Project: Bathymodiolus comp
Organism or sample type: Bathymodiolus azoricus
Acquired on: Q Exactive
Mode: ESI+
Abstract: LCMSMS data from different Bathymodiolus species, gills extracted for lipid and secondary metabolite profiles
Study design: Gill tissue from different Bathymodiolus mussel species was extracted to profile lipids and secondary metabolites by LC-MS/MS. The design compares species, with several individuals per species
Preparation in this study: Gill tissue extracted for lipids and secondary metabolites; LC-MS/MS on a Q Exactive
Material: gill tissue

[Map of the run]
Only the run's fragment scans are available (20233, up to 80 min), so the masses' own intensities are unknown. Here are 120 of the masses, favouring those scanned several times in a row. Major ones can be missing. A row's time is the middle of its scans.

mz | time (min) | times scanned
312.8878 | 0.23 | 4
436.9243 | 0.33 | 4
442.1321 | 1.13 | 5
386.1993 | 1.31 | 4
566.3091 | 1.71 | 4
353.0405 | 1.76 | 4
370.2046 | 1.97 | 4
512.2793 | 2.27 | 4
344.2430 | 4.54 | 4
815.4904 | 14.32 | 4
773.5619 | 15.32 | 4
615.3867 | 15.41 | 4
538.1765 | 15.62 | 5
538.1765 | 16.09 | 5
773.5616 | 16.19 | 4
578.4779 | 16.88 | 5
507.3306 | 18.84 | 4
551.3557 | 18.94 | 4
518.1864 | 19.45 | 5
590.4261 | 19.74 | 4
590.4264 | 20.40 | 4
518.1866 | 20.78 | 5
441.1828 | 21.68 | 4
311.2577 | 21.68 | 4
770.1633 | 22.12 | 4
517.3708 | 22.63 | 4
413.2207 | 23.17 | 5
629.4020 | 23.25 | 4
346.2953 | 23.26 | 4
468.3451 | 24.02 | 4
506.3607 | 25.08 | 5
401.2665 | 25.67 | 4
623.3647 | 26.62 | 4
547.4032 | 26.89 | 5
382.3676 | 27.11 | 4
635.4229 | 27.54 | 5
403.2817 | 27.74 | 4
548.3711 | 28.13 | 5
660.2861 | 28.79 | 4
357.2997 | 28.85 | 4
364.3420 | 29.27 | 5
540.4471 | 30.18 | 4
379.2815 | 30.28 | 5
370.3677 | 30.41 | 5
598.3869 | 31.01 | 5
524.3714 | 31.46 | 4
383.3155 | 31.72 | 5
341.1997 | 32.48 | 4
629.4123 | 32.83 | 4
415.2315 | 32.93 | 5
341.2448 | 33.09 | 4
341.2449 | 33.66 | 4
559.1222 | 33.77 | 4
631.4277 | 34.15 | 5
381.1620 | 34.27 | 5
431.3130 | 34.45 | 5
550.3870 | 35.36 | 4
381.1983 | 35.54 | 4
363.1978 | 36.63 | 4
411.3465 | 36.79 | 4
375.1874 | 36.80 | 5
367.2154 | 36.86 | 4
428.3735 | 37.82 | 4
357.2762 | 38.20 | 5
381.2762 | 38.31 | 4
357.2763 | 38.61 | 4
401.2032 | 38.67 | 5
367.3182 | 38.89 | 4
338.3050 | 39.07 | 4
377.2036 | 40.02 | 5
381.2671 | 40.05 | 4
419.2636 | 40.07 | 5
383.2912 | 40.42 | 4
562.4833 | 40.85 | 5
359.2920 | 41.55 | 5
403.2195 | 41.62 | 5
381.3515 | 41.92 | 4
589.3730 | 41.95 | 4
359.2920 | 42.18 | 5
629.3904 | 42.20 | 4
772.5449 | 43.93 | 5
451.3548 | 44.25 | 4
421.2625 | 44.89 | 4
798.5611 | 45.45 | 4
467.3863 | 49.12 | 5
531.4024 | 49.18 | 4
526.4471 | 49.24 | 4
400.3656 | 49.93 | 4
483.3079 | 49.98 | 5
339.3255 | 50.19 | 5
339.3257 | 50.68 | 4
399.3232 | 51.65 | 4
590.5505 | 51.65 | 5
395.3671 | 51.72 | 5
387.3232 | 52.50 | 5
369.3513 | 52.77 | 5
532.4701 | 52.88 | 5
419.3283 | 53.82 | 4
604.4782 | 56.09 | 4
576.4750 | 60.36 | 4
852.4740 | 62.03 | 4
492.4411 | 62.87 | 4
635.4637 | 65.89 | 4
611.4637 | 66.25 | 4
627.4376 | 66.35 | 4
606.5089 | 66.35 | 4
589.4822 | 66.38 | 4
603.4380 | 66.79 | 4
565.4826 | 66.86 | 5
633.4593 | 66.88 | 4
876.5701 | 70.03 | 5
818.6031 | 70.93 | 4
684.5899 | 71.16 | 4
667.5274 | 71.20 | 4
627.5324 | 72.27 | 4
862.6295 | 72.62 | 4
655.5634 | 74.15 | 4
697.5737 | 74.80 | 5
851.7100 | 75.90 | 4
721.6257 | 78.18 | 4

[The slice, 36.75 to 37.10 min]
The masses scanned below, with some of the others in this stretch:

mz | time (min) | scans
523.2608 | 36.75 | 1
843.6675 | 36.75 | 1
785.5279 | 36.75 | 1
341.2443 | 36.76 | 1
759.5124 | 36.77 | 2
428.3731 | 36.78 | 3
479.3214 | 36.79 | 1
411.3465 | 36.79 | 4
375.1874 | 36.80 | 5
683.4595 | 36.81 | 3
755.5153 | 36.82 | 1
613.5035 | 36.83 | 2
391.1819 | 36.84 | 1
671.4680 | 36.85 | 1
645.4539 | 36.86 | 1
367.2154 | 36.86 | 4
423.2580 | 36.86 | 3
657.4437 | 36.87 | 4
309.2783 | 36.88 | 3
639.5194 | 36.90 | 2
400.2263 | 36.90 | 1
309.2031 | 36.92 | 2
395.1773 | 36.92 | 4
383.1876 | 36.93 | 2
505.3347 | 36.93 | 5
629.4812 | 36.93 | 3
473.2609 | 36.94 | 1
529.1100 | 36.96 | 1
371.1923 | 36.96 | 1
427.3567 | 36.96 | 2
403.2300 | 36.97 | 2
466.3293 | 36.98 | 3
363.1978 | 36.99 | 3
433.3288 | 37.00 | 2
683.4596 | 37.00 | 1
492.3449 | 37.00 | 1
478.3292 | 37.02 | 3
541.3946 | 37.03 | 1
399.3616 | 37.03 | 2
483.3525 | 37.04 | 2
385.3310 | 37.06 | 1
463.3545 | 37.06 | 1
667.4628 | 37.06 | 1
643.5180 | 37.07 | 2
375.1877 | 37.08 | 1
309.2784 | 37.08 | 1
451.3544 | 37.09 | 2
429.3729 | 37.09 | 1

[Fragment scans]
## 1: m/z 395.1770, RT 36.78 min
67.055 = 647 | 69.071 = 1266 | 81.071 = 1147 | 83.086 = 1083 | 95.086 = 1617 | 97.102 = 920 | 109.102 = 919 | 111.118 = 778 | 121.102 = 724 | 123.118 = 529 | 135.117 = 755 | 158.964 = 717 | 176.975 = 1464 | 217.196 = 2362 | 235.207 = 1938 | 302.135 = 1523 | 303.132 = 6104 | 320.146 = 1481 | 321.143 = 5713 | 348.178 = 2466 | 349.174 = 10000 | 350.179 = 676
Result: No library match. Candidate ion formulas, none certain: C14H27N4O9+, score 0.29. Mass differences fit C2H5NO2 to 320.146. Fragments with one fitting formula: 135.117 C10H15+, 121.102 C9H13+, 111.118 C8H15+, 109.102 C8H13+, 97.102 C7H13+, 95.086 C7H11+.

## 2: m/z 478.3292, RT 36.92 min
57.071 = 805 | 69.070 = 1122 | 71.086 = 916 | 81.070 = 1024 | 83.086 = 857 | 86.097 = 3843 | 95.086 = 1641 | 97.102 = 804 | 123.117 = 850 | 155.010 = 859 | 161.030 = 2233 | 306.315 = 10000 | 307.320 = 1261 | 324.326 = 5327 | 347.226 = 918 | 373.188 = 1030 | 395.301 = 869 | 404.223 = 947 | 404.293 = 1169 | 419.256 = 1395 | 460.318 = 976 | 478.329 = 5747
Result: Probably LPE O-19:2, C24H48NO6P, as [M+H]+. Estimated probability 0.83.
Peak assignments:
- m/z 478.329 C24H49NO6P+ precursor
- m/z 460.318 C24H47NO5P+ (loss of H2O)
- m/z 419.256 C21H40O6P+ (loss of C3H9N)
- m/z 404.293 C21H43NO4P+ (loss of C3H6O2)
- m/z 324.326 C21H42NO+
- m/z 306.315 C21H40N+
- m/z 155.010 C3H8O5P+
- m/z 123.117 C9H15+
- m/z 97.102 C7H13+
- m/z 95.086 C7H11+
- m/z 86.097 C5H12N+
- m/z 83.086 C6H11+
- m/z 81.070 C6H9+
- m/z 71.086 C5H11+
- m/z 69.070 C5H9+
- m/z 57.071 C4H9+

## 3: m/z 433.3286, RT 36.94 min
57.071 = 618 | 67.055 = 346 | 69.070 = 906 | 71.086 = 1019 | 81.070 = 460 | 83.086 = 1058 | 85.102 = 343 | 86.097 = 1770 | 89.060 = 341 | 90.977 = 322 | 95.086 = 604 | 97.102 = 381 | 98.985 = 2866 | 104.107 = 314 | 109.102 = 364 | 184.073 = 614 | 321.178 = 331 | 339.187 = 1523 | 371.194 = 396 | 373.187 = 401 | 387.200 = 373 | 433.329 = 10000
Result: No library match. Formula: undetermined. Fragments with one fitting formula: 109.102 C8H13+, 104.107 C5H14NO+, 97.102 C7H13+, 95.086 C7H11+, 89.060 C4H9O2+, 86.097 C5H12N+, 85.102 C6H13+, 83.086 C6H11+, 81.070 C6H9+, 71.086 C5H11+, 69.070 C5H9+, 57.071 C4H9+.

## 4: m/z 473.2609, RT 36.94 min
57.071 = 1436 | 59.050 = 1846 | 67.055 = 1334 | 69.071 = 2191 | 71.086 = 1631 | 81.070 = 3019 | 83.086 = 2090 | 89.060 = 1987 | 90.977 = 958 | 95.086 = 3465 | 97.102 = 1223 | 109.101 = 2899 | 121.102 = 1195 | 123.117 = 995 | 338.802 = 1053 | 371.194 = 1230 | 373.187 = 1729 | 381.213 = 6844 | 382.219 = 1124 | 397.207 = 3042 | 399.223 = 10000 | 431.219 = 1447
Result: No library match. Formula: undetermined. Fragments with one fitting formula: 123.117 C9H15+, 121.102 C9H13+, 109.101 C8H13+, 97.102 C7H13+, 95.086 C7H11+, 89.060 C4H9O2+, 83.086 C6H11+, 81.070 C6H9+, 71.086 C5H11+, 69.071 C5H9+, 67.055 C5H7+. Possible markers: 89.060 (polyethylene glycol unit).

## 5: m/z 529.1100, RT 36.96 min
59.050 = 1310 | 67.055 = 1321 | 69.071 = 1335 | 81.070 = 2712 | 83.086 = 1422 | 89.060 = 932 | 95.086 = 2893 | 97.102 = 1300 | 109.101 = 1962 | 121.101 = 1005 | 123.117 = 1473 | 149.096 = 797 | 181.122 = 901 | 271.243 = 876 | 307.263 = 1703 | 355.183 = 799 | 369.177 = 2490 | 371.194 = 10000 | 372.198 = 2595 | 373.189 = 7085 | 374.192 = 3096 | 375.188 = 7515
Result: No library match. Formula: undetermined. Fragments with one fitting formula: 123.117 C9H15+, 121.101 C9H13+, 109.101 C8H13+, 97.102 C7H13+, 95.086 C7H11+, 89.060 C4H9O2+, 83.086 C6H11+, 81.070 C6H9+, 69.071 C5H9+, 67.055 C5H7+.

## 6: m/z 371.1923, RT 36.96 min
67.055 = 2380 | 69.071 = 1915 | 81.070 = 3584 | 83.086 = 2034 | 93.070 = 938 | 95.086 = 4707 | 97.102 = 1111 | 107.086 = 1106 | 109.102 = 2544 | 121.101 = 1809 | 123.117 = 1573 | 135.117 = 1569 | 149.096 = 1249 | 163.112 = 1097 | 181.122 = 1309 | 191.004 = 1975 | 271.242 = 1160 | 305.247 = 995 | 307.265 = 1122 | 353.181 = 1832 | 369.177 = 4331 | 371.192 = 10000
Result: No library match. Candidate ion formulas, none certain: C15H31O10+, score 0.68; C16H27N4O6+, score 0.27. Top candidate: [M+H]+ of C15H30O10. Under C15H31O10+: fragments: 353.181 C15H29O9+, 181.122 C11H17O2+, 163.112 C11H15O+, 149.096 C10H13O+, 135.117 C10H15+, 123.117 C9H15+, 121.101 C9H13+, 109.102 C8H13+, 107.086 C8H11+, 97.102 C7H13+, 95.086 C7H11+, 93.070 C7H9+, 83.086 C6H11+, 81.070 C6H9+, 69.071 C5H9+, 67.055 C5H7+.

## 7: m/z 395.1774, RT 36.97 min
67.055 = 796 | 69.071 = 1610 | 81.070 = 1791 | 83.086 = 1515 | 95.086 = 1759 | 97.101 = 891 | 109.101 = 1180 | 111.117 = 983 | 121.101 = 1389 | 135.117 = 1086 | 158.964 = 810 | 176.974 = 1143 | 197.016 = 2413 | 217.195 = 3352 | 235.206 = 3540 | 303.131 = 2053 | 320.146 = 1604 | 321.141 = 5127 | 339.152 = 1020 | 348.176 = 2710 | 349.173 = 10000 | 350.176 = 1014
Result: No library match. Candidate ion formulas, none certain: C25H28ClO2+, score 0.12. Mass differences fit CH2O2 to 349.173, C2H5NO2 to 320.146. Fragments with one fitting formula: 135.117 C10H15+, 121.101 C9H13+, 111.117 C8H15+, 109.101 C8H13+, 97.101 C7H13+, 95.086 C7H11+, 83.086 C6H11+, 81.070 C6H9+, 69.071 C5H9+, 67.055 C5H7+.

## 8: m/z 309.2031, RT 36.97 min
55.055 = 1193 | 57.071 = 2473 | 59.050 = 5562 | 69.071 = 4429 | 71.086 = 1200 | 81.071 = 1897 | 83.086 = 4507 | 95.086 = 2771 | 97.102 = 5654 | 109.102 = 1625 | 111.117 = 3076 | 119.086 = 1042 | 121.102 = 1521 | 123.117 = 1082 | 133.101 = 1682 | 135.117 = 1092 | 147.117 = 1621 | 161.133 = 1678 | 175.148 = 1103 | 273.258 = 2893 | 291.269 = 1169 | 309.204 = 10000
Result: Best ion formula, uncertain: C16H30NaO4+. Estimated probability 0.64.
Structure candidates for C16H30O4 [M+Na]+, most likely first:
- 0.20 3-butanoyloxydodecanoic acid, CCCCCCCCCC(CC(=O)O)OC(=O)CCC
- 0.80 other
Peak assignments:
- m/z 309.204 C16H30NaO4+ precursor
- m/z 175.148 C13H19+
- m/z 161.133 C12H17+
- m/z 147.117 C11H15+
- m/z 135.117 C10H15+
- m/z 133.101 C10H13+
- m/z 123.117 C9H15+
- m/z 121.102 C9H13+
- m/z 119.086 C9H11+
- m/z 111.117 C8H15+
- m/z 109.102 C8H13+
- m/z 97.102 C7H13+
- m/z 95.086 C7H11+
- m/z 83.086 C6H11+
- m/z 81.071 C6H9+
- m/z 71.086 C5H11+
- m/z 69.071 C5H9+
- m/z 59.050 C3H7O+
- m/z 57.071 C4H9+
- m/z 55.055 C4H7+

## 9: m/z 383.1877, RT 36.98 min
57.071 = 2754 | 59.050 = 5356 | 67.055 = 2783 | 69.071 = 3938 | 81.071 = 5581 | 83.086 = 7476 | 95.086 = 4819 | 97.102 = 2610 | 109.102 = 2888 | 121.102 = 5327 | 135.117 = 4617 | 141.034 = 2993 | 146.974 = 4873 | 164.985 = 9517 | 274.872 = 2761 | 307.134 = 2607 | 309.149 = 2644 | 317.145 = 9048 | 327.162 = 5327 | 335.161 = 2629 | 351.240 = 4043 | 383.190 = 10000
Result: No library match. Formula: undetermined. Fragments with one fitting formula: 135.117 C10H15+, 121.102 C9H13+, 109.102 C8H13+, 97.102 C7H13+, 95.086 C7H11+, 83.086 C6H11+, 81.071 C6H9+, 69.071 C5H9+, 67.055 C5H7+.

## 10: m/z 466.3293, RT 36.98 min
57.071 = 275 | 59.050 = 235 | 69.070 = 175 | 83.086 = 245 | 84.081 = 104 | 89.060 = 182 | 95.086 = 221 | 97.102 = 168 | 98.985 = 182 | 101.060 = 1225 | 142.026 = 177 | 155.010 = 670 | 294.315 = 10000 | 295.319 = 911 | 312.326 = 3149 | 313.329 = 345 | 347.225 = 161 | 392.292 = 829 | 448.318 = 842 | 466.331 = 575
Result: Likely formula C23H48NO6P ([M+H]+, ion C23H49NO6P+). Estimated probability 0.96. Class: Glycerophospholipids.
Peak assignments:
- m/z 466.331 C23H49NO6P+ precursor
- m/z 312.326 C20H42NO+
- m/z 294.315 C20H40N+
- m/z 155.010 C3H8O5P+
- m/z 101.060 C5H9O2+

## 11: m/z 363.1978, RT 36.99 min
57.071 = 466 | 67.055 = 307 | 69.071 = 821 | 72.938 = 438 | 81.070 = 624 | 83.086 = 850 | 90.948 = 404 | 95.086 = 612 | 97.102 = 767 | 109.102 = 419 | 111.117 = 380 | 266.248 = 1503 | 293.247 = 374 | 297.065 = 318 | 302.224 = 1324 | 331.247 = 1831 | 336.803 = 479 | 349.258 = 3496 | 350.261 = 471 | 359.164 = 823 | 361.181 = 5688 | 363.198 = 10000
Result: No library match. Formula: undetermined. Fragments with one fitting formula: 111.117 C8H15+, 109.102 C8H13+, 97.102 C7H13+, 95.086 C7H11+, 83.086 C6H11+, 81.070 C6H9+, 69.071 C5H9+, 67.055 C5H7+.

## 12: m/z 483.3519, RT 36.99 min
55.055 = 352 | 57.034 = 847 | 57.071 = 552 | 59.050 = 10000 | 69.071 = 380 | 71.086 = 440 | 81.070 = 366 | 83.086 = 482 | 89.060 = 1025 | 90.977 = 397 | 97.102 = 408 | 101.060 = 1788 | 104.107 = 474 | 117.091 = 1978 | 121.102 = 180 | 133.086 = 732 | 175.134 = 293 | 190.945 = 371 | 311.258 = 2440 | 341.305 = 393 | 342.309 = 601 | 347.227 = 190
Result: Likely PPG (8), CC(O)COC(C)COC(C)COC(C)COC(C)COC(C)COC(C)COC(C)CO or a close isomer (C24H50O9, [M+H]+). Estimated probability 0.81. Class: Organooxygen compounds.
Structure candidates for C24H50O9 [M+H]+, most likely first:
- 0.23 PPG (8), CC(O)COC(C)COC(C)COC(C)COC(C)COC(C)COC(C)COC(C)CO
- 0.13 CC(O)COC(C)COC(C)COC(C)COCC(C)OCC(C)OCC(C)OCC(C)O
- 0.64 other
Peak assignments:
- m/z 133.086 C6H13O3+
- m/z 117.091 C6H13O2+
- m/z 101.060 C5H9O2+
- m/z 97.102 C7H13+
- m/z 89.060 C4H9O2+
- m/z 83.086 C6H11+
- m/z 71.086 C5H11+
- m/z 59.050 C3H7O+
- m/z 57.071 C4H9+
- m/z 57.034 C3H5O+

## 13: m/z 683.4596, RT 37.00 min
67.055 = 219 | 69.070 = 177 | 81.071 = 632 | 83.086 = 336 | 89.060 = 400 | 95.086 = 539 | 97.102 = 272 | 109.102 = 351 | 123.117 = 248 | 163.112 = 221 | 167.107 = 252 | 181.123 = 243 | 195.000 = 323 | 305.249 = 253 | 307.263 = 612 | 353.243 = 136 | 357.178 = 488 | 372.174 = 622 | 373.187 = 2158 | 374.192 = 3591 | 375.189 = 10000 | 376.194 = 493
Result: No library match. Formula: undetermined. Fragments with one fitting formula: 95.086 C7H11+, 81.071 C6H9+.

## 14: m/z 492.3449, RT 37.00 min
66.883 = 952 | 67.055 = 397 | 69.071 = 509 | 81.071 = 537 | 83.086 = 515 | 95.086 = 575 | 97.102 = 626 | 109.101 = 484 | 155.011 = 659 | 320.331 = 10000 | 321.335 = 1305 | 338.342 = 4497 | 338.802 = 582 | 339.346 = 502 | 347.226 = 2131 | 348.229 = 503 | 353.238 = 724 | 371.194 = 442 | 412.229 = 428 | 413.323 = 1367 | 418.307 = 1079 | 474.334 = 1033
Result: Probably LPE O-20:2, C25H50NO6P, as [M+H]+. Estimated probability 0.83.
Peak assignments:
- m/z 474.334 C25H49NO5P+ (loss of H2O)
- m/z 338.342 C22H44NO+
- m/z 320.331 C22H42N+
- m/z 155.011 C3H8O5P+
- m/z 109.101 C8H13+
- m/z 97.102 C7H13+
- m/z 95.086 C7H11+
- m/z 83.086 C6H11+
- m/z 81.071 C6H9+
- m/z 69.071 C5H9+

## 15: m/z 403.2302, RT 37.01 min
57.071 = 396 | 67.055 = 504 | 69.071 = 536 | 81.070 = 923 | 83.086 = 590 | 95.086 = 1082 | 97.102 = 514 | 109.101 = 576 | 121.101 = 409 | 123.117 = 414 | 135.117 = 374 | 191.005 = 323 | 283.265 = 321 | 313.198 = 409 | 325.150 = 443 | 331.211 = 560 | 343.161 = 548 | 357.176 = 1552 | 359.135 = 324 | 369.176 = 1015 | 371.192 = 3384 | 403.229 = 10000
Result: Likely metal adduct ion. Estimated probability 0.53.

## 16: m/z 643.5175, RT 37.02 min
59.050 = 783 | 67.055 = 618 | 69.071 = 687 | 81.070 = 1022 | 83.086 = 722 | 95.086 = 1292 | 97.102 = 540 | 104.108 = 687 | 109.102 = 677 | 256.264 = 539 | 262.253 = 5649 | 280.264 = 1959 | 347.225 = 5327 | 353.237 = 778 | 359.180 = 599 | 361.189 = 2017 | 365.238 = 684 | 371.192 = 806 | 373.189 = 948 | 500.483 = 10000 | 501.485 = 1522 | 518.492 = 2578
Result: Likely formula C36H71N2O5P ([M+H]+, ion C36H72N2O5P+). This scan alone may not settle the call. Estimated probability 0.82.
Structure candidates for C36H71N2O5P [M+H]+, most likely first:
- 0.37 CCCCCCCCCC=CCCC=CC(O)C(COP(=O)(O)CCN)NC(=O)CCCCCCCCCCCCCCC
- 0.63 other
Peak assignments:
- m/z 500.483 C34H62NO+
- m/z 361.189 C16H30N2O5P+
- m/z 280.264 C18H34NO+
- m/z 262.253 C18H32N+
- m/z 256.264 C16H34NO+
- m/z 109.102 C8H13+
- m/z 104.108 C5H14NO+
- m/z 97.102 C7H13+
- m/z 95.086 C7H11+
- m/z 83.086 C6H11+
- m/z 81.070 C6H9+
- m/z 69.071 C5H9+
- m/z 67.055 C5H7+
- m/z 59.050 C3H7O+

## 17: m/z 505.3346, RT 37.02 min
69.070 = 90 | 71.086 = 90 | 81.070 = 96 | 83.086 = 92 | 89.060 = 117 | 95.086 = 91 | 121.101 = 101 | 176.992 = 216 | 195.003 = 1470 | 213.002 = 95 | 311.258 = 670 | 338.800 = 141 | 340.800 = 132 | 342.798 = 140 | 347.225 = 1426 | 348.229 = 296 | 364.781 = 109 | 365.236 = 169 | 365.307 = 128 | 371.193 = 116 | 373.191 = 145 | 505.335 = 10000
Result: Best ion formula, uncertain: C24H50NaO9+. Another ion of the same compound would help confirm this.

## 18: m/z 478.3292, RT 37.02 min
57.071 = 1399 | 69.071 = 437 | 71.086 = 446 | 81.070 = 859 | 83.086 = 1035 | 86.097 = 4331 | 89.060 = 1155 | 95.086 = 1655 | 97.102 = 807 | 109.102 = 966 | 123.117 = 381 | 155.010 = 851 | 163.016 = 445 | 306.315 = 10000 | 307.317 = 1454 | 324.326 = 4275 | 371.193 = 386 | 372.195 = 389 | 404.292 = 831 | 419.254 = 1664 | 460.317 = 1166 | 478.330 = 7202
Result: A weak lead: LPE O-19:2, C24H48NO6P, [M+H]+. Estimated probability 0.68.
Peak assignments:
- m/z 478.330 C24H49NO6P+ precursor
- m/z 324.326 C21H42NO+
- m/z 306.315 C21H40N+
- m/z 163.016 C5H8O4P+
- m/z 155.010 C3H8O5P+
- m/z 109.102 C8H13+
- m/z 97.102 C7H13+
- m/z 95.086 C7H11+
- m/z 86.097 C5H12N+
- m/z 83.086 C6H11+
- m/z 81.070 C6H9+
- m/z 71.086 C5H11+
- m/z 69.071 C5H9+
- m/z 57.071 C4H9+

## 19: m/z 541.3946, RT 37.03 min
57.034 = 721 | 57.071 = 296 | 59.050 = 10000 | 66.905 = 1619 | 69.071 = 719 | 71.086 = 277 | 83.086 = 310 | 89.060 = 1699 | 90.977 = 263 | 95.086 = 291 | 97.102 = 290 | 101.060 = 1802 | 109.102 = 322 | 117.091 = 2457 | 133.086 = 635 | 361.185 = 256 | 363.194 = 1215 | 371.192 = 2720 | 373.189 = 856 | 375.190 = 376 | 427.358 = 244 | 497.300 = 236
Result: [M+H]+ of C27H56O10; best candidate, uncertain: PPG (9), CC(O)COC(C)COC(C)COC(C)COC(C)COC(C)COC(C)COC(C)COC(C)CO. Estimated probability 0.52. Class: Organooxygen compounds.
Structure candidates for C27H56O10 [M+H]+, most likely first:
- 0.52 PPG (9), CC(O)COC(C)COC(C)COC(C)COC(C)COC(C)COC(C)COC(C)COC(C)CO
- 0.48 other
Peak assignments:
- m/z 371.192 C15H31O10+
- m/z 133.086 C6H13O3+
- m/z 117.091 C6H13O2+
- m/z 101.060 C5H9O2+
- m/z 89.060 C4H9O2+
- m/z 69.071 C5H9+
- m/z 59.050 C3H7O+
- m/z 57.034 C3H5O+

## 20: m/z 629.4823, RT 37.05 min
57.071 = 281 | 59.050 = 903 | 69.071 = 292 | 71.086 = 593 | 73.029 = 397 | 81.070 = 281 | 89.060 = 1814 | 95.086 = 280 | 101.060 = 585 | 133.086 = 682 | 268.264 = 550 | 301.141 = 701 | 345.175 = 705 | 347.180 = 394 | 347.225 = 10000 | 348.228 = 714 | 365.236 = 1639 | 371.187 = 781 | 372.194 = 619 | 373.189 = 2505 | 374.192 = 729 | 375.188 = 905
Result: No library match. Formula: undetermined. Fragments with one fitting formula: 133.086 C6H13O3+, 101.060 C5H9O2+, 89.060 C4H9O2+, 71.086 C5H11+. Possible markers: 89.060 (polyethylene glycol unit).

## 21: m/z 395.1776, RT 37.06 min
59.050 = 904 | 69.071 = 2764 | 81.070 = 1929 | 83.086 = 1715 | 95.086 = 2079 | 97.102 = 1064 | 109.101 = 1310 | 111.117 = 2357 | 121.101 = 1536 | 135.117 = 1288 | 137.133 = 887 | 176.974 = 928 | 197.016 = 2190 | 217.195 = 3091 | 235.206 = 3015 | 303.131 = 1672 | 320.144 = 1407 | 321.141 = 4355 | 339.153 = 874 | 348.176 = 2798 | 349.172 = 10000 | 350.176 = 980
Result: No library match. Formula: undetermined. Mass differences fit CH2O2 to 349.172. Fragments with one fitting formula: 137.133 C10H17+, 135.117 C10H15+, 121.101 C9H13+, 111.117 C8H15+, 109.101 C8H13+, 97.102 C7H13+, 95.086 C7H11+, 83.086 C6H11+, 81.070 C6H9+, 69.071 C5H9+, 59.050 C3H7O+.

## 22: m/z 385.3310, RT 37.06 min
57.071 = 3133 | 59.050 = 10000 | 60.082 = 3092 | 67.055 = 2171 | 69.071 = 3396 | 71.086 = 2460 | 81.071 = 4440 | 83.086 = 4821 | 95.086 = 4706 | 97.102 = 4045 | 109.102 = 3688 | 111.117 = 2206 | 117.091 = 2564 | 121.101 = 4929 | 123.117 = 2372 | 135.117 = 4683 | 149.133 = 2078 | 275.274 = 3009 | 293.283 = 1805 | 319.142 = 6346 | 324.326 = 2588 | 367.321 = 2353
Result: [M+H]+ of MG 20:1, C23H44O4. Estimated probability 0.94.
Peak assignments:
- m/z 367.321 C23H43O3+ (loss of H2O)
- m/z 275.274 C20H35+
- m/z 149.133 C11H17+
- m/z 135.117 C10H15+
- m/z 123.117 C9H15+
- m/z 121.101 C9H13+
- m/z 117.091 C6H13O2+
- m/z 111.117 C8H15+
- m/z 109.102 C8H13+
- m/z 97.102 C7H13+
- m/z 95.086 C7H11+
- m/z 83.086 C6H11+
- m/z 81.071 C6H9+
- m/z 71.086 C5H11+
- m/z 69.071 C5H9+
- m/z 67.055 C5H7+
- m/z 59.050 C3H7O+
- m/z 57.071 C4H9+

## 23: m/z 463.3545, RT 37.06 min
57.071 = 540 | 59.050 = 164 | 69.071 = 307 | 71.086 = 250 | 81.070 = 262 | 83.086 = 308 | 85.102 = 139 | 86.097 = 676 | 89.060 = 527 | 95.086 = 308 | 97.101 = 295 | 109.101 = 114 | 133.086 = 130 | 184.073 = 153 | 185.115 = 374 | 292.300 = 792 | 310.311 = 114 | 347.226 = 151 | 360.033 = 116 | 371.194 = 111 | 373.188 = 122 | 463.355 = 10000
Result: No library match. Formula: undetermined. Fragments with one fitting formula: 133.086 C6H13O3+, 109.101 C8H13+, 97.101 C7H13+, 95.086 C7H11+, 89.060 C4H9O2+, 86.097 C5H12N+, 85.102 C6H13+, 83.086 C6H11+, 81.070 C6H9+, 71.086 C5H11+, 69.071 C5H9+, 59.050 C3H7O+. Possible markers: 133.086 (polyethylene glycol unit), 89.060 (polyethylene glycol unit).

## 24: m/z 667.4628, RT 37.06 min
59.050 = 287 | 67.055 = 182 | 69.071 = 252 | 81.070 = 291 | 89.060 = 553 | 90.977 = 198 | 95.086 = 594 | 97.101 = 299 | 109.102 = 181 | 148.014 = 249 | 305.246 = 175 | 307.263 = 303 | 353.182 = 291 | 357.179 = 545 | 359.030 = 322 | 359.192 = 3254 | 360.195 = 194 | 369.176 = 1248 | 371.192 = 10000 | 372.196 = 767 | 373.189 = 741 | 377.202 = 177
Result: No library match. Formula: undetermined. Fragments with one fitting formula: 95.086 C7H11+, 89.060 C4H9O2+.

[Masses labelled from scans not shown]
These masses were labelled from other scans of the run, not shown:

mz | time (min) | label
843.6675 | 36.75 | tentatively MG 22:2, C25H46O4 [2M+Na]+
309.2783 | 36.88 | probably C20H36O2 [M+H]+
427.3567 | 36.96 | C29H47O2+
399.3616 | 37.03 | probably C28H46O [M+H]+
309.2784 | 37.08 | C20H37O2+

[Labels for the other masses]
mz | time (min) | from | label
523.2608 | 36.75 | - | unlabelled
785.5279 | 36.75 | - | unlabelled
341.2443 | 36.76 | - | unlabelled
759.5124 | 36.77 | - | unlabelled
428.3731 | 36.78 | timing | probably [M+NH4]+ of the molecule that gives 843.6675 (tentatively MG 22:2)
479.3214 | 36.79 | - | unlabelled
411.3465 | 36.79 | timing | probably [M+H]+ of the molecule that gives 843.6675 (tentatively MG 22:2)
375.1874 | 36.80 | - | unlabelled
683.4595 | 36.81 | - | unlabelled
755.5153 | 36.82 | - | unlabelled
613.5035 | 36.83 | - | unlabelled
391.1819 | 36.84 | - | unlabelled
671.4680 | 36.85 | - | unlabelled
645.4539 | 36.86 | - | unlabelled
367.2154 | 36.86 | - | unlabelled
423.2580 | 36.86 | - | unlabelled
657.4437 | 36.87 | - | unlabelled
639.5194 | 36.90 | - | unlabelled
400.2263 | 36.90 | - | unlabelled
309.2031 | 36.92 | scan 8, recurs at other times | tentatively C16H30NaO4+ (perhaps background, or a peak's tail)
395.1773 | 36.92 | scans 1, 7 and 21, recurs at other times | unlabelled (perhaps background, or a peak's tail)
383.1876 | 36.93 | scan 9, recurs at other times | unlabelled (perhaps background, or a peak's tail)
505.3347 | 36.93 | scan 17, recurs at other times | tentatively C24H50NaO9+ (perhaps background, or a peak's tail)
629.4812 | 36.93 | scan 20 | unlabelled
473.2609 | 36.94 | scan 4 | unlabelled
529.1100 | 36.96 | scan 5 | unlabelled
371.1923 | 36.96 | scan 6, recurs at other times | unlabelled (perhaps background, or a peak's tail)
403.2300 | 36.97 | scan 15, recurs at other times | probably a metal adduct ion (perhaps background, or a peak's tail)
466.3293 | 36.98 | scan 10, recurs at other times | probably C23H48NO6P [M+H]+ (perhaps background, or a peak's tail)
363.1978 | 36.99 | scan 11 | unlabelled
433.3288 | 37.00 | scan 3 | unlabelled
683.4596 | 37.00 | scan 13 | unlabelled
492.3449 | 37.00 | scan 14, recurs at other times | likely LPE O-20:2, C25H50NO6P [M+H]+ (perhaps background, or a peak's tail)
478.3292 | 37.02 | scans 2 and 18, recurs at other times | likely LPE O-19:2, C24H48NO6P [M+H]+ (perhaps background, or a peak's tail)
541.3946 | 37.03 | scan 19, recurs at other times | tentatively PPG (9), C27H56O10 [M+H]+, usually a lab contaminant (perhaps background, or a peak's tail)
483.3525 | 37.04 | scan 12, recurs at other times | likely PPG (8) or an isomer, C24H50O9 [M+H]+, usually a lab contaminant (perhaps background, or a peak's tail)
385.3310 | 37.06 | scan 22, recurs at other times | MG 20:1, C23H44O4 [M+H]+ (perhaps background, or a peak's tail)
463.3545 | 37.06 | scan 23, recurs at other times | unlabelled (perhaps background, or a peak's tail)
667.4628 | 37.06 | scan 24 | unlabelled
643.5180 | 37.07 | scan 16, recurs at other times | probably C36H71N2O5P [M+H]+ (perhaps background, or a peak's tail)
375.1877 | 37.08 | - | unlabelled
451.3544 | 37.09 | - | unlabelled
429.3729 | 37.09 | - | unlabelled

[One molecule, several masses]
- At 36.75 min, 3 masses probably come from one molecule, tentatively MG 22:2 (C25H46O4): 843.6675 [2M+Na]+, 411.3465 [M+H]+ and 428.3731 [M+NH4]+.